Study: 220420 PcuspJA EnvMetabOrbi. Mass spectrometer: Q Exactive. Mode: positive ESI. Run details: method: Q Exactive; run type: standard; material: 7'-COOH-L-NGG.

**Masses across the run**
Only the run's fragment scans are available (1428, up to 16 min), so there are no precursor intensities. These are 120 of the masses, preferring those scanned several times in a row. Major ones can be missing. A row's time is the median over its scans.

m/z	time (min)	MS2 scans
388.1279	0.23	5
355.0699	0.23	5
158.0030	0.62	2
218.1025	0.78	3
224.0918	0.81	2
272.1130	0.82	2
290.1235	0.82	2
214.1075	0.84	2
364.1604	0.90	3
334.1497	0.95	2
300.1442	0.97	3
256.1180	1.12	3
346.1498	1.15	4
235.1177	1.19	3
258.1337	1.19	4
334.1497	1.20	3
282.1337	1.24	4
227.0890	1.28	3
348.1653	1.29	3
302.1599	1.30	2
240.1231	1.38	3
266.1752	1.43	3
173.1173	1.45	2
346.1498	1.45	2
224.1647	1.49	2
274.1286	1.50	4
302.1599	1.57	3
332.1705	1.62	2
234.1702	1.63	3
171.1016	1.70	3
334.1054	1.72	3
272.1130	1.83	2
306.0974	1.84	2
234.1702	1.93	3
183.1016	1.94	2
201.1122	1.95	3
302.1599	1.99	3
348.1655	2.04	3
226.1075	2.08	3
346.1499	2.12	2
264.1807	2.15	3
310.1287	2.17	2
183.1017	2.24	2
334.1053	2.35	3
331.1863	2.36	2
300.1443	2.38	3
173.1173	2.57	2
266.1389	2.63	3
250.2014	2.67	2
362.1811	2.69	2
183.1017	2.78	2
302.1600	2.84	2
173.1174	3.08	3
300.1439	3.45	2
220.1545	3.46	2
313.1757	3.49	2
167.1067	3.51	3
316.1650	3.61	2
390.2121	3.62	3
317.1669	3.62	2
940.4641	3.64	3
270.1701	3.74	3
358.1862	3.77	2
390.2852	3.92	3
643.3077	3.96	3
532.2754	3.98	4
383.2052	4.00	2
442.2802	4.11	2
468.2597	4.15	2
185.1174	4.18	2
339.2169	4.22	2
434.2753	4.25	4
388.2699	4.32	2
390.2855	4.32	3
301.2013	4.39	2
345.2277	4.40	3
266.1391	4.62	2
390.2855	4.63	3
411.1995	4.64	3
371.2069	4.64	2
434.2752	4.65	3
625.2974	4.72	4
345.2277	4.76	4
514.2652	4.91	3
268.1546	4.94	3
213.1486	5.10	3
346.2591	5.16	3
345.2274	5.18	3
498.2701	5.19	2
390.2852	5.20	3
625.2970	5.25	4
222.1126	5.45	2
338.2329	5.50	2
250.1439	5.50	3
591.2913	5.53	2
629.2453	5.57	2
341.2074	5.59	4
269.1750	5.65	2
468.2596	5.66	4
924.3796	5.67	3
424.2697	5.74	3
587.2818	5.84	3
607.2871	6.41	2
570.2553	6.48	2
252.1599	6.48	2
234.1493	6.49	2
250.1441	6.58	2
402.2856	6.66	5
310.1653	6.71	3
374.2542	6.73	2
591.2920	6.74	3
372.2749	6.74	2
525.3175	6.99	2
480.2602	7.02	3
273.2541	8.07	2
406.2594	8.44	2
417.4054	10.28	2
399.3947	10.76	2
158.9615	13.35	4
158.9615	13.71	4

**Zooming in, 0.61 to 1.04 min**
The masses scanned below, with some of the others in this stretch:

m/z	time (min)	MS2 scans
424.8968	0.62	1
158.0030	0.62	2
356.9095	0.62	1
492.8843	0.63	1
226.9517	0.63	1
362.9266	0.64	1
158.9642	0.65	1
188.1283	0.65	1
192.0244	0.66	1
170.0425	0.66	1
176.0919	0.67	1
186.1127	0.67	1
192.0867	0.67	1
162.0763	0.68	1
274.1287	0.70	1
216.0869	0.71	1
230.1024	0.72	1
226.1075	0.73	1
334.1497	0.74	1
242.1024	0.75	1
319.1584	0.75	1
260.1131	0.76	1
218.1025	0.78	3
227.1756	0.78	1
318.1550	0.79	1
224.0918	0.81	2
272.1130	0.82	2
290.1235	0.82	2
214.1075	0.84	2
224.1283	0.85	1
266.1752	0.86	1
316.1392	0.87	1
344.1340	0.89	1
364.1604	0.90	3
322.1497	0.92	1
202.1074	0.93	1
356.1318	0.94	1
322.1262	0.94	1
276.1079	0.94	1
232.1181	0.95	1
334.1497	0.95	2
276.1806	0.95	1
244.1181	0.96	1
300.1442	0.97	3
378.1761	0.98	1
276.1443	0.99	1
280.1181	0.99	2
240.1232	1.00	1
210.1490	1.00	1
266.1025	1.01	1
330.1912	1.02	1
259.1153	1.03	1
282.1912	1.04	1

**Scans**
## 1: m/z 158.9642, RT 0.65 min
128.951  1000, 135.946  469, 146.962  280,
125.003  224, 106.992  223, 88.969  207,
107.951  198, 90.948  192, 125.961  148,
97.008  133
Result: Reads as salt cluster ion. (p = 0.80)

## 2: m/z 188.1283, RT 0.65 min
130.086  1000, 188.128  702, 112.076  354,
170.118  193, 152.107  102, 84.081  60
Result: Tentatively CC(=O)CC(C)NCCCC(=O)O (C9H17NO3, [M+H]+). (p = 0.56). Class: Carboxylic acids and derivatives.
Possible structures for C9H17NO3 [M+H]+ (probability): CC(=O)CC(C)NCCCC(=O)O, p=0.56 | CC(=O)CC(C)NC(C)(C)C(=O)O, p=0.13 | other, p=0.31
Peak assignments: m/z 188.128 C9H18NO3+ (precursor) | m/z 170.118 C9H16NO2+ loss of H2O | m/z 152.107 C9H14NO+ loss of 2 H2O | m/z 130.086 C6H12NO2+ loss of C3H6O | m/z 112.076 C6H10NO+ loss of C3H8O2 | m/z 84.081 C5H10N+ loss of C4H8O3

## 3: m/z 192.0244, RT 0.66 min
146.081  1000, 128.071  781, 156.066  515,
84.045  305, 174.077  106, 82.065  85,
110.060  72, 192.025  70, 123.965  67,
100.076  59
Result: No formula scored well. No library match.

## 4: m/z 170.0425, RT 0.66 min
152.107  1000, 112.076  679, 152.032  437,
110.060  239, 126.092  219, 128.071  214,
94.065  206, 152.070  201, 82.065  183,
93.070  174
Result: Ion formula probably C5H9NNaO4+. This spectrum alone may not be enough to confirm it.

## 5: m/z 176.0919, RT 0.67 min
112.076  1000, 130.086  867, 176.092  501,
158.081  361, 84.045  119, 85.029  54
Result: C7H13NO4, [M+H]+, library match (level 2). SMILES CCNC(CCC(=O)O)C(=O)O.
Peak assignments: m/z 176.092 C7H14NO4+ (precursor) | m/z 158.081 C7H12NO3+ loss of H2O | m/z 130.086 C6H12NO2+ loss of CH2O2 | m/z 112.076 C6H10NO+ loss of CH2O2 + H2O | m/z 85.029 C4H5O2+ loss of C3H9NO2 | m/z 84.045 C4H6NO+ loss of C3H8O3

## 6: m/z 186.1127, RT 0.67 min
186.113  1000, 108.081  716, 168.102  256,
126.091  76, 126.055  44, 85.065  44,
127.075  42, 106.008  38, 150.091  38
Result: Ion formula C9H16NO3+; adduct and structure open. (p = 1.00).
Peak assignments: m/z 186.113 C9H16NO3+ (precursor) | m/z 168.102 C9H14NO2+ loss of H2O | m/z 150.091 C9H12NO+ loss of 2 H2O | m/z 127.075 C7H11O2+ loss of C2H5NO | m/z 126.091 C7H12NO+ loss of C2H4O2 | m/z 126.055 C6H8NO2+ loss of C3H8O | m/z 108.081 C7H10N+ loss of C2H6O3 | m/z 85.065 C5H9O+ loss of C4H7NO2

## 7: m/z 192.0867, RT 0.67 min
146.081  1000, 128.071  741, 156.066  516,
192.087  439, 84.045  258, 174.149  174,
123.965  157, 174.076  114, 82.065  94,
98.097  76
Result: Tentatively 2-(2-hydroxyethylamino)pentanedioic acid, O=C(O)CCC(NCCO)C(=O)O (C7H13NO5, [M+H]+). (p = 0.65). Class: Carboxylic acids and derivatives.
Possible structures for C7H13NO5 [M+H]+ (probability): 2-(2-hydroxyethylamino)pentanedioic acid, O=C(O)CCC(NCCO)C(=O)O, p=0.65 | CC(C(O)O)N1CC(O)C1C(=O)O (in silico), p=0.03 | other, p=0.32
Peak assignments: m/z 192.087 C7H14NO5+ (precursor) | m/z 174.076 C7H12NO4+ loss of H2O | m/z 156.066 C7H10NO3+ loss of 2 H2O | m/z 146.081 C6H12NO3+ loss of CH2O2 | m/z 128.071 C6H10NO2+ loss of CH2O2 + H2O | m/z 84.045 C4H6NO+ loss of C3H8O4 | m/z 82.065 C5H8N+ loss of C2H6O5

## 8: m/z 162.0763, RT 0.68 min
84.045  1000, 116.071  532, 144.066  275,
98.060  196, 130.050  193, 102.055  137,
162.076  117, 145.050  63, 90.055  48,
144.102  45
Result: C6H12NO4+; most likely C6H11NO4 as [M+H]+. No structure assigned. (p = 0.94).
Possible structures for C6H11NO4 [M+H]+ (probability): Glutamic acid gamma methyl ester, COC(=O)CCC(N)C(=O)O, p=0.39 | methyl glutamate, COC(=O)C(N)CCC(=O)O, p=0.05 | other, p=0.56
Peak assignments: m/z 162.076 C6H12NO4+ (precursor) | m/z 145.050 C6H9O4+ loss of NH3 | m/z 144.066 C6H10NO3+ loss of H2O | m/z 130.050 C5H8NO3+ loss of CH4O | m/z 116.071 C5H10NO2+ loss of CH2O2 | m/z 102.055 C4H8NO2+ loss of C2H4O2 | m/z 98.060 C5H8NO+ loss of CH2O2 + H2O | m/z 90.055 C3H8NO2+ loss of C3H4O2 | m/z 84.045 C4H6NO+ loss of C2H6O3

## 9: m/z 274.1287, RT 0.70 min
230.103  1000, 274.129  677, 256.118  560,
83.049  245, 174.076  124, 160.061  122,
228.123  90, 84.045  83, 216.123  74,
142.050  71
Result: C12H20NO6+; most likely C12H19NO6 as [M+H]+. No structure assigned. (p = 0.83). Class: Carboxylic acids and derivatives.
Peak assignments: m/z 274.129 C12H20NO6+ (precursor) | m/z 256.118 C12H18NO5+ loss of H2O | m/z 230.103 C10H16NO5+ loss of C2H4O | m/z 228.123 C11H18NO4+ loss of CH2O2 | m/z 216.123 C10H18NO4+ loss of C2H2O2 | m/z 174.076 C7H12NO4+ loss of C5H8O2 | m/z 160.061 C6H10NO4+ loss of C6H10O2 | m/z 142.050 C6H8NO3+ loss of C6H12O3 | m/z 84.045 C4H6NO+ loss of C8H14O5 | m/z 83.049 C5H7O+ loss of C7H13NO5

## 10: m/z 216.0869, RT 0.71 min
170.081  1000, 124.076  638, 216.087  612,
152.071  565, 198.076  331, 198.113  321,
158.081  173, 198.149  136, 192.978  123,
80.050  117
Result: C9H14NO5+; most likely C9H13NO5 as [M+H]+. No structure assigned. (p = 0.88). Class: Carboxylic acids and derivatives.
Peak assignments: m/z 216.087 C9H14NO5+ (precursor) | m/z 198.076 C9H12NO4+ loss of H2O | m/z 170.081 C8H12NO3+ loss of CH2O2 | m/z 158.081 C7H12NO3+ loss of C2H2O2 | m/z 152.071 C8H10NO2+ loss of CH2O2 + H2O | m/z 124.076 C7H10NO+ loss of C2H4O4 | m/z 80.050 C5H6N+ loss of C4H8O5

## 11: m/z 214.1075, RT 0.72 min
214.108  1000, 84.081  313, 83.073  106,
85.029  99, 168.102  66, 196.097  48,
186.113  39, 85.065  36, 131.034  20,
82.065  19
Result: Ion formula C10H16NO4+; adduct and structure open. (p = 1.00). Class: Carboxylic acids and derivatives.
Peak assignments: m/z 214.108 C10H16NO4+ (precursor) | m/z 196.097 C10H14NO3+ loss of H2O | m/z 186.113 C9H16NO3+ loss of CO | m/z 168.102 C9H14NO2+ loss of CH2O2 | m/z 131.034 C5H7O4+ loss of C5H9N | m/z 85.065 C5H9O+ loss of C5H7NO3 | m/z 85.029 C4H5O2+ loss of C6H11NO2 | m/z 84.081 C5H10N+ loss of C5H6O4 | m/z 82.065 C5H8N+ loss of C5H8O4

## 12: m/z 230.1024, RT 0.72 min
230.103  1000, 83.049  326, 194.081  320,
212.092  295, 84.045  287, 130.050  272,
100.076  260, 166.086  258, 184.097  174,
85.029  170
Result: Ion formula C10H16NO5+; adduct and structure open. (p = 1.00). Class: Carboxylic acids and derivatives.
Peak assignments: m/z 230.103 C10H16NO5+ (precursor) | m/z 212.092 C10H14NO4+ loss of H2O | m/z 194.081 C10H12NO3+ loss of 2 H2O | m/z 184.097 C9H14NO3+ loss of CH2O2 | m/z 166.086 C9H12NO2+ loss of CH2O2 + H2O | m/z 130.050 C5H8NO3+ loss of C5H8O2 | m/z 100.076 C5H10NO+ loss of C5H6O4 | m/z 85.029 C4H5O2+ loss of C6H11NO3 | m/z 84.045 C4H6NO+ loss of C6H10O4 | m/z 83.049 C5H7O+ loss of C5H9NO4

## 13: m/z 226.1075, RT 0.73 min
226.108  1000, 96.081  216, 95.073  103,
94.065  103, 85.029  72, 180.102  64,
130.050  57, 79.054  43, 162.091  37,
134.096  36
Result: Ion formula C11H16NO4+; adduct and structure open. (p = 1.00). Class: Carboxylic acids and derivatives.
Peak assignments: m/z 226.108 C11H16NO4+ (precursor) | m/z 180.102 C10H14NO2+ loss of CH2O2 | m/z 162.091 C10H12NO+ loss of CH2O2 + H2O | m/z 134.096 C9H12N+ loss of C2H4O4 | m/z 130.050 C5H8NO3+ loss of C6H8O | m/z 96.081 C6H10N+ loss of C5H6O4 | m/z 94.065 C6H8N+ loss of C5H8O4 | m/z 85.029 C4H5O2+ loss of C7H11NO2 | m/z 79.054 C6H7+ loss of C5H9NO4

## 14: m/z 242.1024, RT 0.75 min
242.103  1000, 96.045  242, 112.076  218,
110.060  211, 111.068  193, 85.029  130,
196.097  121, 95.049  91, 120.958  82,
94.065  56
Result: Ion formula C11H16NO5+; adduct and structure open. (p = 1.00). Class: Carboxylic acids and derivatives.
Peak assignments: m/z 242.103 C11H16NO5+ (precursor) | m/z 196.097 C10H14NO3+ loss of CH2O2 | m/z 112.076 C6H10NO+ loss of C5H6O4 | m/z 110.060 C6H8NO+ loss of C5H8O4 | m/z 96.045 C5H6NO+ loss of C6H10O4 | m/z 95.049 C6H7O+ loss of C5H9NO4 | m/z 94.065 C6H8N+ loss of C5H8O5 | m/z 85.029 C4H5O2+ loss of C7H11NO3

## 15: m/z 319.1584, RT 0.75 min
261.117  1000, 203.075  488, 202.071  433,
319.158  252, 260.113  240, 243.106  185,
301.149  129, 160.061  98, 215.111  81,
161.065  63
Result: Ion formula C14H24NO7+; adduct and structure open. The selected precursor is its M+1 isotope peak.

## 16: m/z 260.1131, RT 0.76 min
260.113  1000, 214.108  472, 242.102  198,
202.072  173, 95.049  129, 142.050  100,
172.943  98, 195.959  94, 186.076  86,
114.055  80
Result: Ion formula C11H18NO6+; adduct and structure open. (p = 0.98).
Peak assignments: m/z 260.113 C11H18NO6+ (precursor) | m/z 242.102 C11H16NO5+ loss of H2O | m/z 214.108 C10H16NO4+ loss of CH2O2 | m/z 202.072 C8H12NO5+ loss of C3H6O | m/z 186.076 C8H12NO4+ loss of C3H6O2 | m/z 142.050 C6H8NO3+ loss of C5H10O3 | m/z 114.055 C5H8NO2+ loss of C6H10O4 | m/z 95.049 C6H7O+ loss of C5H11NO5

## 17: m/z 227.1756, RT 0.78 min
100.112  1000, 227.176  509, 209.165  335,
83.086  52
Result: Ion formula C12H23N2O2+; adduct and structure open. (p = 1.00).
Peak assignments: m/z 227.176 C12H23N2O2+ (precursor) | m/z 209.165 C12H21N2O+ loss of H2O | m/z 100.112 C6H14N+ loss of C6H9NO2 | m/z 83.086 C6H11+ loss of C6H12N2O2

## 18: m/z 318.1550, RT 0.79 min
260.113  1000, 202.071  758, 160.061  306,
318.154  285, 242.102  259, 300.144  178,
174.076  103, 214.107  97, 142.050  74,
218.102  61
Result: C14H24NO7+; most likely C14H23NO7 as [M+H]+. No structure assigned. (p = 0.94).
Possible structures for C14H23NO7 [M+H]+ (probability): CC1(C)OC2OC(C(=O)NCCO)C3OC(C)(C)OC3C2O1 (in silico), p=0.11 | CC1(C)OC2COC3(CNCC(=O)O)OC(C)(C)OC3C2O1, p=0.09 | CC1(C)OC2OC(CNCC(=O)O)C3OC(C)(C)OC3C2O1, p=0.09 | CC1(C)OC2OC(C(N)CC(=O)O)C3OC(C)(C)OC3C2O1, p=0.06 | other, p=0.65
Peak assignments: m/z 318.154 C14H24NO7+ (precursor) | m/z 300.144 C14H22NO6+ loss of H2O | m/z 260.113 C11H18NO6+ loss of C3H6O | m/z 242.102 C11H16NO5+ loss of C3H8O2 | m/z 218.102 C9H16NO5+ loss of C5H8O2 | m/z 214.107 C10H16NO4+ loss of C4H8O3 | m/z 202.071 C8H12NO5+ loss of C6H12O2 | m/z 174.076 C7H12NO4+ loss of C7H12O3 | m/z 160.061 C6H10NO4+ loss of C8H14O3 | m/z 142.050 C6H8NO3+ loss of C8H16O4

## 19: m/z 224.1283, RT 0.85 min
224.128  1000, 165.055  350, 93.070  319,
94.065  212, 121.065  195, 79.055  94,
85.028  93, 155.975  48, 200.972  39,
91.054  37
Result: Ion formula C12H18NO3+; adduct and structure open. (p = 0.99).
Peak assignments: m/z 224.128 C12H18NO3+ (precursor) | m/z 165.055 C9H9O3+ loss of C3H9N | m/z 121.065 C8H9O+ loss of C4H9NO2 | m/z 94.065 C6H8N+ loss of C6H10O3 | m/z 93.070 C7H9+ loss of C5H9NO3 | m/z 91.054 C7H7+ loss of C5H11NO3 | m/z 85.028 C4H5O2+ loss of C8H13NO | m/z 79.055 C6H7+ loss of C6H11NO3

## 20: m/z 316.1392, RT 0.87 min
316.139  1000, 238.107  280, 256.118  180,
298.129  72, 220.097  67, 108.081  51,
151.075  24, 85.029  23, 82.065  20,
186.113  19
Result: Ion formula C14H22NO7+; adduct and structure open. (p = 1.00).
Peak assignments: m/z 316.139 C14H22NO7+ (precursor) | m/z 298.129 C14H20NO6+ loss of H2O | m/z 256.118 C12H18NO5+ loss of C2H4O2 | m/z 238.107 C12H16NO4+ loss of C2H6O3 | m/z 220.097 C12H14NO3+ | m/z 186.113 C9H16NO3+ loss of C5H6O4 | m/z 151.075 C9H11O2+ loss of C5H11NO5 | m/z 108.081 C7H10N+ | m/z 85.029 C4H5O2+ | m/z 82.065 C5H8N+

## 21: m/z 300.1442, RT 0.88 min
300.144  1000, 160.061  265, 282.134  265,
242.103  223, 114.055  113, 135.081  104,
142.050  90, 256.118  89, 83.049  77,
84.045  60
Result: C14H22NO6+; most likely C14H21NO6 as [M+H]+. No structure assigned. (p = 0.96). Class: Carboxylic acids and derivatives.
Peak assignments: m/z 300.144 C14H22NO6+ (precursor) | m/z 282.134 C14H20NO5+ loss of H2O | m/z 256.118 C12H18NO5+ loss of C2H4O | m/z 242.103 C11H16NO5+ loss of C3H6O | m/z 160.061 C6H10NO4+ loss of C8H12O2 | m/z 142.050 C6H8NO3+ loss of C8H14O3 | m/z 135.081 C9H11O+ loss of C5H11NO5 | m/z 114.055 C5H8NO2+ loss of C9H14O4 | m/z 84.045 C4H6NO+ | m/z 83.049 C5H7O+

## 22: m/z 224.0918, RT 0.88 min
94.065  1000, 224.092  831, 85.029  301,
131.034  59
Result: C11H14NO4+; most likely C11H13NO4 as [M+H]+. No structure assigned. (p = 0.91).
Peak assignments: m/z 224.092 C11H14NO4+ (precursor) | m/z 131.034 C5H7O4+ loss of C6H7N | m/z 94.065 C6H8N+ loss of C5H6O4 | m/z 85.029 C4H5O2+ loss of C7H9NO2

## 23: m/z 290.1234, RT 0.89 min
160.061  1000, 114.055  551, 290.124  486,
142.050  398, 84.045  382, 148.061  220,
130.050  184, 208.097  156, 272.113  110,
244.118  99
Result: C12H20NO7+; most likely C12H19NO7 as [M+H]+. No structure assigned. (p = 0.85). Class: Carboxylic acids and derivatives.
Peak assignments: m/z 290.124 C12H20NO7+ (precursor) | m/z 272.113 C12H18NO6+ loss of H2O | m/z 244.118 C11H18NO5+ loss of CH2O2 | m/z 208.097 C11H14NO3+ | m/z 160.061 C6H10NO4+ loss of C6H10O3 | m/z 148.061 C5H10NO4+ loss of C7H10O3 | m/z 142.050 C6H8NO3+ loss of C6H12O4 | m/z 130.050 C5H8NO3+ loss of C7H12O4 | m/z 114.055 C5H8NO2+ loss of C7H12O5 | m/z 84.045 C4H6NO+

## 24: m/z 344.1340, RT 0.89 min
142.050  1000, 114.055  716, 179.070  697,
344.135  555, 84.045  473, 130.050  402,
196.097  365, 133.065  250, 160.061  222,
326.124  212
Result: C15H22NO8+; most likely C15H21NO8 as [M+H]+. No structure assigned. (p = 0.83). Class: Carboxylic acids and derivatives.
Peak assignments: m/z 344.135 C15H22NO8+ (precursor) | m/z 326.124 C15H20NO7+ loss of H2O | m/z 196.097 C10H14NO3+ loss of C5H8O5 | m/z 179.070 C10H11O3+ loss of C5H11NO5 | m/z 160.061 C6H10NO4+ loss of C9H12O4 | m/z 142.050 C6H8NO3+ | m/z 133.065 C9H9O+ | m/z 130.050 C5H8NO3+ | m/z 114.055 C5H8NO2+ | m/z 84.045 C4H6NO+

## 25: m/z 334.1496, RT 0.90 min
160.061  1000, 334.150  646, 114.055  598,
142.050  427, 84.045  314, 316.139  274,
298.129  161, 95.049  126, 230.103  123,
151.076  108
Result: C14H24NO8+; most likely C14H23NO8 as [M+H]+. No structure assigned. (p = 0.98).
Peak assignments: m/z 334.150 C14H24NO8+ (precursor) | m/z 316.139 C14H22NO7+ loss of H2O | m/z 298.129 C14H20NO6+ loss of 2 H2O | m/z 230.103 C10H16NO5+ loss of C4H8O3 | m/z 160.061 C6H10NO4+ loss of C8H14O4 | m/z 151.076 C9H11O2+ loss of C5H13NO6 | m/z 142.050 C6H8NO3+ loss of C8H16O5 | m/z 114.055 C5H8NO2+ | m/z 95.049 C6H7O+ | m/z 84.045 C4H6NO+

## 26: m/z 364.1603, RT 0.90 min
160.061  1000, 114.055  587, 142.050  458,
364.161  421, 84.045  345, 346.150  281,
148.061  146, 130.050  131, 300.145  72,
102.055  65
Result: C15H26NO9+; most likely C15H25NO9 as [M+H]+. No structure assigned. (p = 0.85). Class: Carboxylic acids and derivatives.
Peak assignments: m/z 364.161 C15H26NO9+ (precursor) | m/z 346.150 C15H24NO8+ loss of H2O | m/z 300.145 C14H22NO6+ loss of CH2O2 + H2O | m/z 160.061 C6H10NO4+ | m/z 148.061 C5H10NO4+ | m/z 142.050 C6H8NO3+ | m/z 130.050 C5H8NO3+ | m/z 114.055 C5H8NO2+ | m/z 102.055 C4H8NO2+ | m/z 84.045 C4H6NO+

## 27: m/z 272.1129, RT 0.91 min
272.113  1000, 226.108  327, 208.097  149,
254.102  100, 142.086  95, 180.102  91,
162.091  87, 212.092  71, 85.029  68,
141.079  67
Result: Appears at about the same time as scan 23, and together they fit one molecule, C12H19NO7, as [M+H]+ there and [M+H-H2O]+ here. The ion is then C12H18NO6+.
Peak assignments: m/z 272.113 C12H18NO6+ (precursor) | m/z 254.102 C12H16NO5+ loss of H2O | m/z 226.108 C11H16NO4+ loss of CH2O2 | m/z 212.092 C10H14NO4+ loss of C2H4O2 | m/z 208.097 C11H14NO3+ loss of CH2O2 + H2O | m/z 180.102 C10H14NO2+ loss of C2H4O4 | m/z 162.091 C10H12NO+ loss of C2H6O5 | m/z 142.086 C7H12NO2+ loss of C5H6O4 | m/z 85.029 C4H5O2+ loss of C8H13NO4

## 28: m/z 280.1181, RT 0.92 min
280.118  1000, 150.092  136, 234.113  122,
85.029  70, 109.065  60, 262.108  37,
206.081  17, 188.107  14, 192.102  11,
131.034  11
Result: Ion formula C14H18NO5+; adduct and structure open. (p = 1.00).
Peak assignments: m/z 280.118 C14H18NO5+ (precursor) | m/z 262.108 C14H16NO4+ loss of H2O | m/z 234.113 C13H16NO3+ loss of CH2O2 | m/z 206.081 C11H12NO3+ loss of C3H6O2 | m/z 192.102 C11H14NO2+ loss of C3H4O3 | m/z 188.107 C12H14NO+ loss of C2H4O4 | m/z 150.092 C9H12NO+ loss of C5H6O4 | m/z 131.034 C5H7O4+ loss of C9H11NO | m/z 109.065 C7H9O+ loss of C7H9NO4 | m/z 85.029 C4H5O2+ loss of C10H13NO3

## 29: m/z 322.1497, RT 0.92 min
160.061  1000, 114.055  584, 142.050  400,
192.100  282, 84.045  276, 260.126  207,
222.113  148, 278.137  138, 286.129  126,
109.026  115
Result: C13H24NO8+; most likely C13H23NO8 as [M+H]+. No structure assigned. (p = 0.73).
Peak assignments: m/z 286.129 C13H20NO6+ loss of 2 H2O | m/z 222.113 C12H16NO3+ | m/z 160.061 C6H10NO4+ loss of C7H14O4 | m/z 142.050 C6H8NO3+ loss of C7H16O5 | m/z 114.055 C5H8NO2+ | m/z 84.045 C4H6NO+

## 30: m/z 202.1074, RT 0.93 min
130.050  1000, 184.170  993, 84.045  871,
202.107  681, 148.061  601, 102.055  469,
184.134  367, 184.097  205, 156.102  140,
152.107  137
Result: C9H16NO4+; most likely C9H15NO4 as [M+H]+. No structure assigned. (p = 0.84). Class: Carboxylic acids and derivatives.
Peak assignments: m/z 202.107 C9H16NO4+ (precursor) | m/z 184.097 C9H14NO3+ loss of H2O | m/z 156.102 C8H14NO2+ loss of CH2O2 | m/z 148.061 C5H10NO4+ loss of C4H6 | m/z 130.050 C5H8NO3+ loss of C4H8O | m/z 102.055 C4H8NO2+ loss of C5H8O2 | m/z 84.045 C4H6NO+ loss of C5H10O3

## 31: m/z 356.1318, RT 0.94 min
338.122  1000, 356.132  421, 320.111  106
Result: Appears at about the same time as scan 25, and together they fit one molecule, C14H23NO8, as [M+H]+ there and [M+Na]+ here. That would make the ion C14H23NNaO8+.
Peak assignments: m/z 356.132 C14H23NNaO8+ (precursor) | m/z 338.122 C14H21NNaO7+ loss of H2O

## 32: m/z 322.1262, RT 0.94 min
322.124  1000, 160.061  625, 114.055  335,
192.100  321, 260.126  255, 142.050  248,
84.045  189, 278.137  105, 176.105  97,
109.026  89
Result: Appears at about the same time as scan 21, and together they fit one molecule, C14H21NO6, as [M+H]+ there and [M+Na]+ here. Going by this scan only: Mass differences fit CO2 to 278.137. Fragments with one fitting formula: 160.061 C6H10NO4+, 142.050 C6H8NO3+, 114.055 C5H8NO2+, 84.045 C4H6NO+. Ranked ion formulas (unconfirmed): C14H21NNaO6+, score 0.41. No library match.

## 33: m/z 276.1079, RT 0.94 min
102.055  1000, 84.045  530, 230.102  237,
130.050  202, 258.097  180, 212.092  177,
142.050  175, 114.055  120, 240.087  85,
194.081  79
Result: Ion formula C11H18NO7+; adduct and structure open. (p = 0.99). Class: Carboxylic acids and derivatives.
Peak assignments: m/z 258.097 C11H16NO6+ loss of H2O | m/z 240.087 C11H14NO5+ loss of 2 H2O | m/z 230.102 C10H16NO5+ loss of CH2O2 | m/z 212.092 C10H14NO4+ loss of CH2O2 + H2O | m/z 194.081 C10H12NO3+ | m/z 142.050 C6H8NO3+ loss of C5H10O4 | m/z 130.050 C5H8NO3+ loss of C6H10O4 | m/z 114.055 C5H8NO2+ loss of C6H10O5 | m/z 102.055 C4H8NO2+ loss of C7H10O5 | m/z 84.045 C4H6NO+ loss of C7H12O6

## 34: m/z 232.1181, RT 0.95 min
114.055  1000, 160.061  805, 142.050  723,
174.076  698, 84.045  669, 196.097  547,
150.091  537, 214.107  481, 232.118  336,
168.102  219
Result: C10H18NO5+; most likely C10H17NO5 as [M+H]+. No structure assigned. (p = 0.99). Class: Carboxylic acids and derivatives.
Peak assignments: m/z 232.118 C10H18NO5+ (precursor) | m/z 214.107 C10H16NO4+ loss of H2O | m/z 196.097 C10H14NO3+ loss of 2 H2O | m/z 174.076 C7H12NO4+ loss of C3H6O | m/z 168.102 C9H14NO2+ loss of CH2O2 + H2O | m/z 160.061 C6H10NO4+ loss of C4H8O | m/z 150.091 C9H12NO+ | m/z 142.050 C6H8NO3+ loss of C4H10O2 | m/z 114.055 C5H8NO2+ loss of C5H10O3 | m/z 84.045 C4H6NO+ loss of C6H12O4

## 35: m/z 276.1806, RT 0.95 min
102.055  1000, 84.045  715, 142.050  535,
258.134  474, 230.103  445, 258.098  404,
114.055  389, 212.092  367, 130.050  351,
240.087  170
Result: Ion formula probably C13H26NO5+. (p = 0.59).
Peak assignments: m/z 142.050 C6H8NO3+ | m/z 130.050 C5H8NO3+ loss of C8H18O2 | m/z 114.055 C5H8NO2+ loss of C8H18O3 | m/z 102.055 C4H8NO2+ loss of C9H18O3 | m/z 84.045 C4H6NO+ loss of C9H20O4

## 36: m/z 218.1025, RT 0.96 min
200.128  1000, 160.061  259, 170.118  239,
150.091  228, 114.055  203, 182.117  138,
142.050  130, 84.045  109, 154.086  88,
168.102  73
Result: Ion formula probably C9H16NO5+.

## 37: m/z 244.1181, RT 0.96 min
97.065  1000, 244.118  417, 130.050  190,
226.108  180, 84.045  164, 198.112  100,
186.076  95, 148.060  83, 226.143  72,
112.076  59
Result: Ion formula C11H18NO5+; adduct and structure open. (p = 1.00).
Peak assignments: m/z 244.118 C11H18NO5+ (precursor) | m/z 226.108 C11H16NO4+ loss of H2O | m/z 198.112 C10H16NO3+ loss of CH2O2 | m/z 186.076 C8H12NO4+ loss of C3H6O | m/z 148.060 C5H10NO4+ loss of C6H8O | m/z 130.050 C5H8NO3+ loss of C6H10O2 | m/z 112.076 C6H10NO+ loss of C5H8O4 | m/z 97.065 C6H9O+ loss of C5H9NO4 | m/z 84.045 C4H6NO+ loss of C7H12O4

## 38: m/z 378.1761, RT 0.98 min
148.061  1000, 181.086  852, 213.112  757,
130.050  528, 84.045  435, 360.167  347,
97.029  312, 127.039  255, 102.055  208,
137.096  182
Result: Ion formula C16H28NO9+; adduct and structure open. (p = 0.95).
Peak assignments: m/z 360.167 C16H26NO8+ loss of H2O | m/z 213.112 C11H17O4+ loss of C5H11NO5 | m/z 181.086 C10H13O3+ loss of C6H15NO6 | m/z 148.061 C5H10NO4+ | m/z 130.050 C5H8NO3+ | m/z 127.039 C6H7O3+ | m/z 102.055 C4H8NO2+ | m/z 97.029 C5H5O2+ | m/z 84.045 C4H6NO+

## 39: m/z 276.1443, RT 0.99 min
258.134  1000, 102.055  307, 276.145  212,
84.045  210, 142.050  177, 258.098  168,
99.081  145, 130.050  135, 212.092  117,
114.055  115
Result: C12H22NO6+; most likely C12H21NO6 as [M+H]+. No structure assigned. (p = 0.97). Class: Carboxylic acids and derivatives.
Peak assignments: m/z 276.145 C12H22NO6+ (precursor) | m/z 258.134 C12H20NO5+ loss of H2O | m/z 212.092 C10H14NO4+ | m/z 142.050 C6H8NO3+ loss of C6H14O3 | m/z 130.050 C5H8NO3+ loss of C7H14O3 | m/z 114.055 C5H8NO2+ loss of C7H14O4 | m/z 102.055 C4H8NO2+ loss of C8H14O4 | m/z 99.081 C6H11O+ loss of C6H11NO5 | m/z 84.045 C4H6NO+ loss of C8H16O5

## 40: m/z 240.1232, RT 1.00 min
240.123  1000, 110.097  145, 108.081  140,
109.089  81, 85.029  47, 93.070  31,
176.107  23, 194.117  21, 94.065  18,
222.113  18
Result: C12H18NO4+; most likely C12H17NO4 as [M+H]+. No structure assigned. (p = 0.93).
Possible structures for C12H17NO4 [M+H]+ (probability): CC1=CC=C(NC(CCC(=O)O)C(=O)O)CC1 (in silico), p=0.07 | CC1=CCCCC1=NC(CCC(=O)O)C(=O)O (in silico), p=0.03 | other, p=0.90
Peak assignments: m/z 240.123 C12H18NO4+ (precursor) | m/z 222.113 C12H16NO3+ loss of H2O | m/z 194.117 C11H16NO2+ loss of CH2O2 | m/z 176.107 C11H14NO+ loss of CH2O2 + H2O | m/z 110.097 C7H12N+ loss of C5H6O4 | m/z 108.081 C7H10N+ loss of C5H8O4 | m/z 94.065 C6H8N+ loss of C6H10O4 | m/z 93.070 C7H9+ loss of C5H9NO4 | m/z 85.029 C4H5O2+ loss of C8H13NO2

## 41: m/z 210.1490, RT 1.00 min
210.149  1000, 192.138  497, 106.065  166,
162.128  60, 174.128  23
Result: C12H20NO2+; most likely C12H19NO2 as [M+H]+. No structure assigned. (p = 0.99).
Peak assignments: m/z 210.149 C12H20NO2+ (precursor) | m/z 192.138 C12H18NO+ loss of H2O | m/z 174.128 C12H16N+ loss of 2 H2O | m/z 162.128 C11H16N+ loss of CH4O2 | m/z 106.065 C7H8N+ loss of C5H12O2

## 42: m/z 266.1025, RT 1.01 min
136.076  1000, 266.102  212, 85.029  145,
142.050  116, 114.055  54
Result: Ion formula C13H16NO5+; adduct and structure open. (p = 0.95).
Peak assignments: m/z 266.102 C13H16NO5+ (precursor) | m/z 142.050 C6H8NO3+ loss of C7H8O2 | m/z 136.076 C8H10NO+ loss of C5H6O4 | m/z 114.055 C5H8NO2+ loss of C8H8O3 | m/z 85.029 C4H5O2+ loss of C9H11NO3

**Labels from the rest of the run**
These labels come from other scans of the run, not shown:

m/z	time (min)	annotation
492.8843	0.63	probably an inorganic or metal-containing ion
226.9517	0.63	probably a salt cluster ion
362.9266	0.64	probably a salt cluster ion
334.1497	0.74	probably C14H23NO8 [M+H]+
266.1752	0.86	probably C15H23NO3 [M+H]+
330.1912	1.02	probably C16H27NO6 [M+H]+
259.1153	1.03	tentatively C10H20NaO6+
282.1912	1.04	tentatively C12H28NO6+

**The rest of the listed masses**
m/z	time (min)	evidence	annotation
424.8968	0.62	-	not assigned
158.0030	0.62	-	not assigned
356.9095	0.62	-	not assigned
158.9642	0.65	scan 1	probably a salt cluster ion
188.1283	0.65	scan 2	tentatively CC(=O)CC(C)NCCCC(=O)O, C9H17NO3 [M+H]+
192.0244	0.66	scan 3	not assigned
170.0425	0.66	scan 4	tentatively C5H9NNaO4+
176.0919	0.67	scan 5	putatively CCNC(CCC(=O)O)C(=O)O, C7H13NO4 [M+H]+
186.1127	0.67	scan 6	C9H16NO3+
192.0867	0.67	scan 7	tentatively 2-(2-hydroxyethylamino)pentanedioic acid, C7H13NO5 [M+H]+
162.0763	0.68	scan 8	probably C6H11NO4 [M+H]+
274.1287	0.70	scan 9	probably C12H19NO6 [M+H]+
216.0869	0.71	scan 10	probably C9H13NO5 [M+H]+
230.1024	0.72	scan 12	C10H16NO5+
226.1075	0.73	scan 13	C11H16NO4+
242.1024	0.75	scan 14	C11H16NO5+
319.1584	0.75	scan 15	perhaps an isotope peak of C14H24NO7+
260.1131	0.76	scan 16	C11H18NO6+
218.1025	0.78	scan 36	tentatively C9H16NO5+
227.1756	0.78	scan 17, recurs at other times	C12H23N2O2+ (perhaps background, or a peak's tail)
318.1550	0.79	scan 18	probably C14H23NO7 [M+H]+
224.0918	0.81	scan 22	probably C11H13NO4 [M+H]+
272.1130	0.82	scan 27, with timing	probably [M+H-H2O]+ of the molecule that gives 290.1235 (C12H19NO7)
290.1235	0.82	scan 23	probably C12H19NO7 [M+H]+
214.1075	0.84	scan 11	C10H16NO4+
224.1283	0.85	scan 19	C12H18NO3+
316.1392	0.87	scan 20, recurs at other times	C14H22NO7+ (perhaps background, or a peak's tail)
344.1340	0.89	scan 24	probably C15H21NO8 [M+H]+
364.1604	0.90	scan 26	probably C15H25NO9 [M+H]+
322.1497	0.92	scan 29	probably C13H23NO8 [M+H]+
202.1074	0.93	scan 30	probably C9H15NO4 [M+H]+
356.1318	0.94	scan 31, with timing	probably [M+Na]+ of the molecule that gives 334.1497 (C14H23NO8)
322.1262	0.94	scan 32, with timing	probably [M+Na]+ of the molecule that gives 300.1442 (C14H21NO6)
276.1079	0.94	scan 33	C11H18NO7+
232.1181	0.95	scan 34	probably C10H17NO5 [M+H]+
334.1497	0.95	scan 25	probably C14H23NO8 [M+H]+
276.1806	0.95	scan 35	tentatively C13H26NO5+
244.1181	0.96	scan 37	C11H18NO5+
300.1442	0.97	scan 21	probably C14H21NO6 [M+H]+
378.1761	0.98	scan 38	C16H28NO9+
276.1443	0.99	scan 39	probably C12H21NO6 [M+H]+
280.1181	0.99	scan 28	C14H18NO5+
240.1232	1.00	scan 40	probably C12H17NO4 [M+H]+
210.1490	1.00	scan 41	probably C12H19NO2 [M+H]+
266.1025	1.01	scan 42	C13H16NO5+

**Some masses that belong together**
- At 0.82 min, 2 masses probably come from one molecule, C12H19NO7: 290.1235 [M+H]+ and 272.1130 [M+H-H2O]+.
- At 0.95 min, 2 masses probably come from one molecule, C14H23NO8: 334.1497 [M+H]+ and 356.1318 [M+Na]+.
- At 0.97 min, 2 masses probably come from one molecule, C14H21NO6: 300.1442 [M+H]+ and 322.1262 [M+Na]+.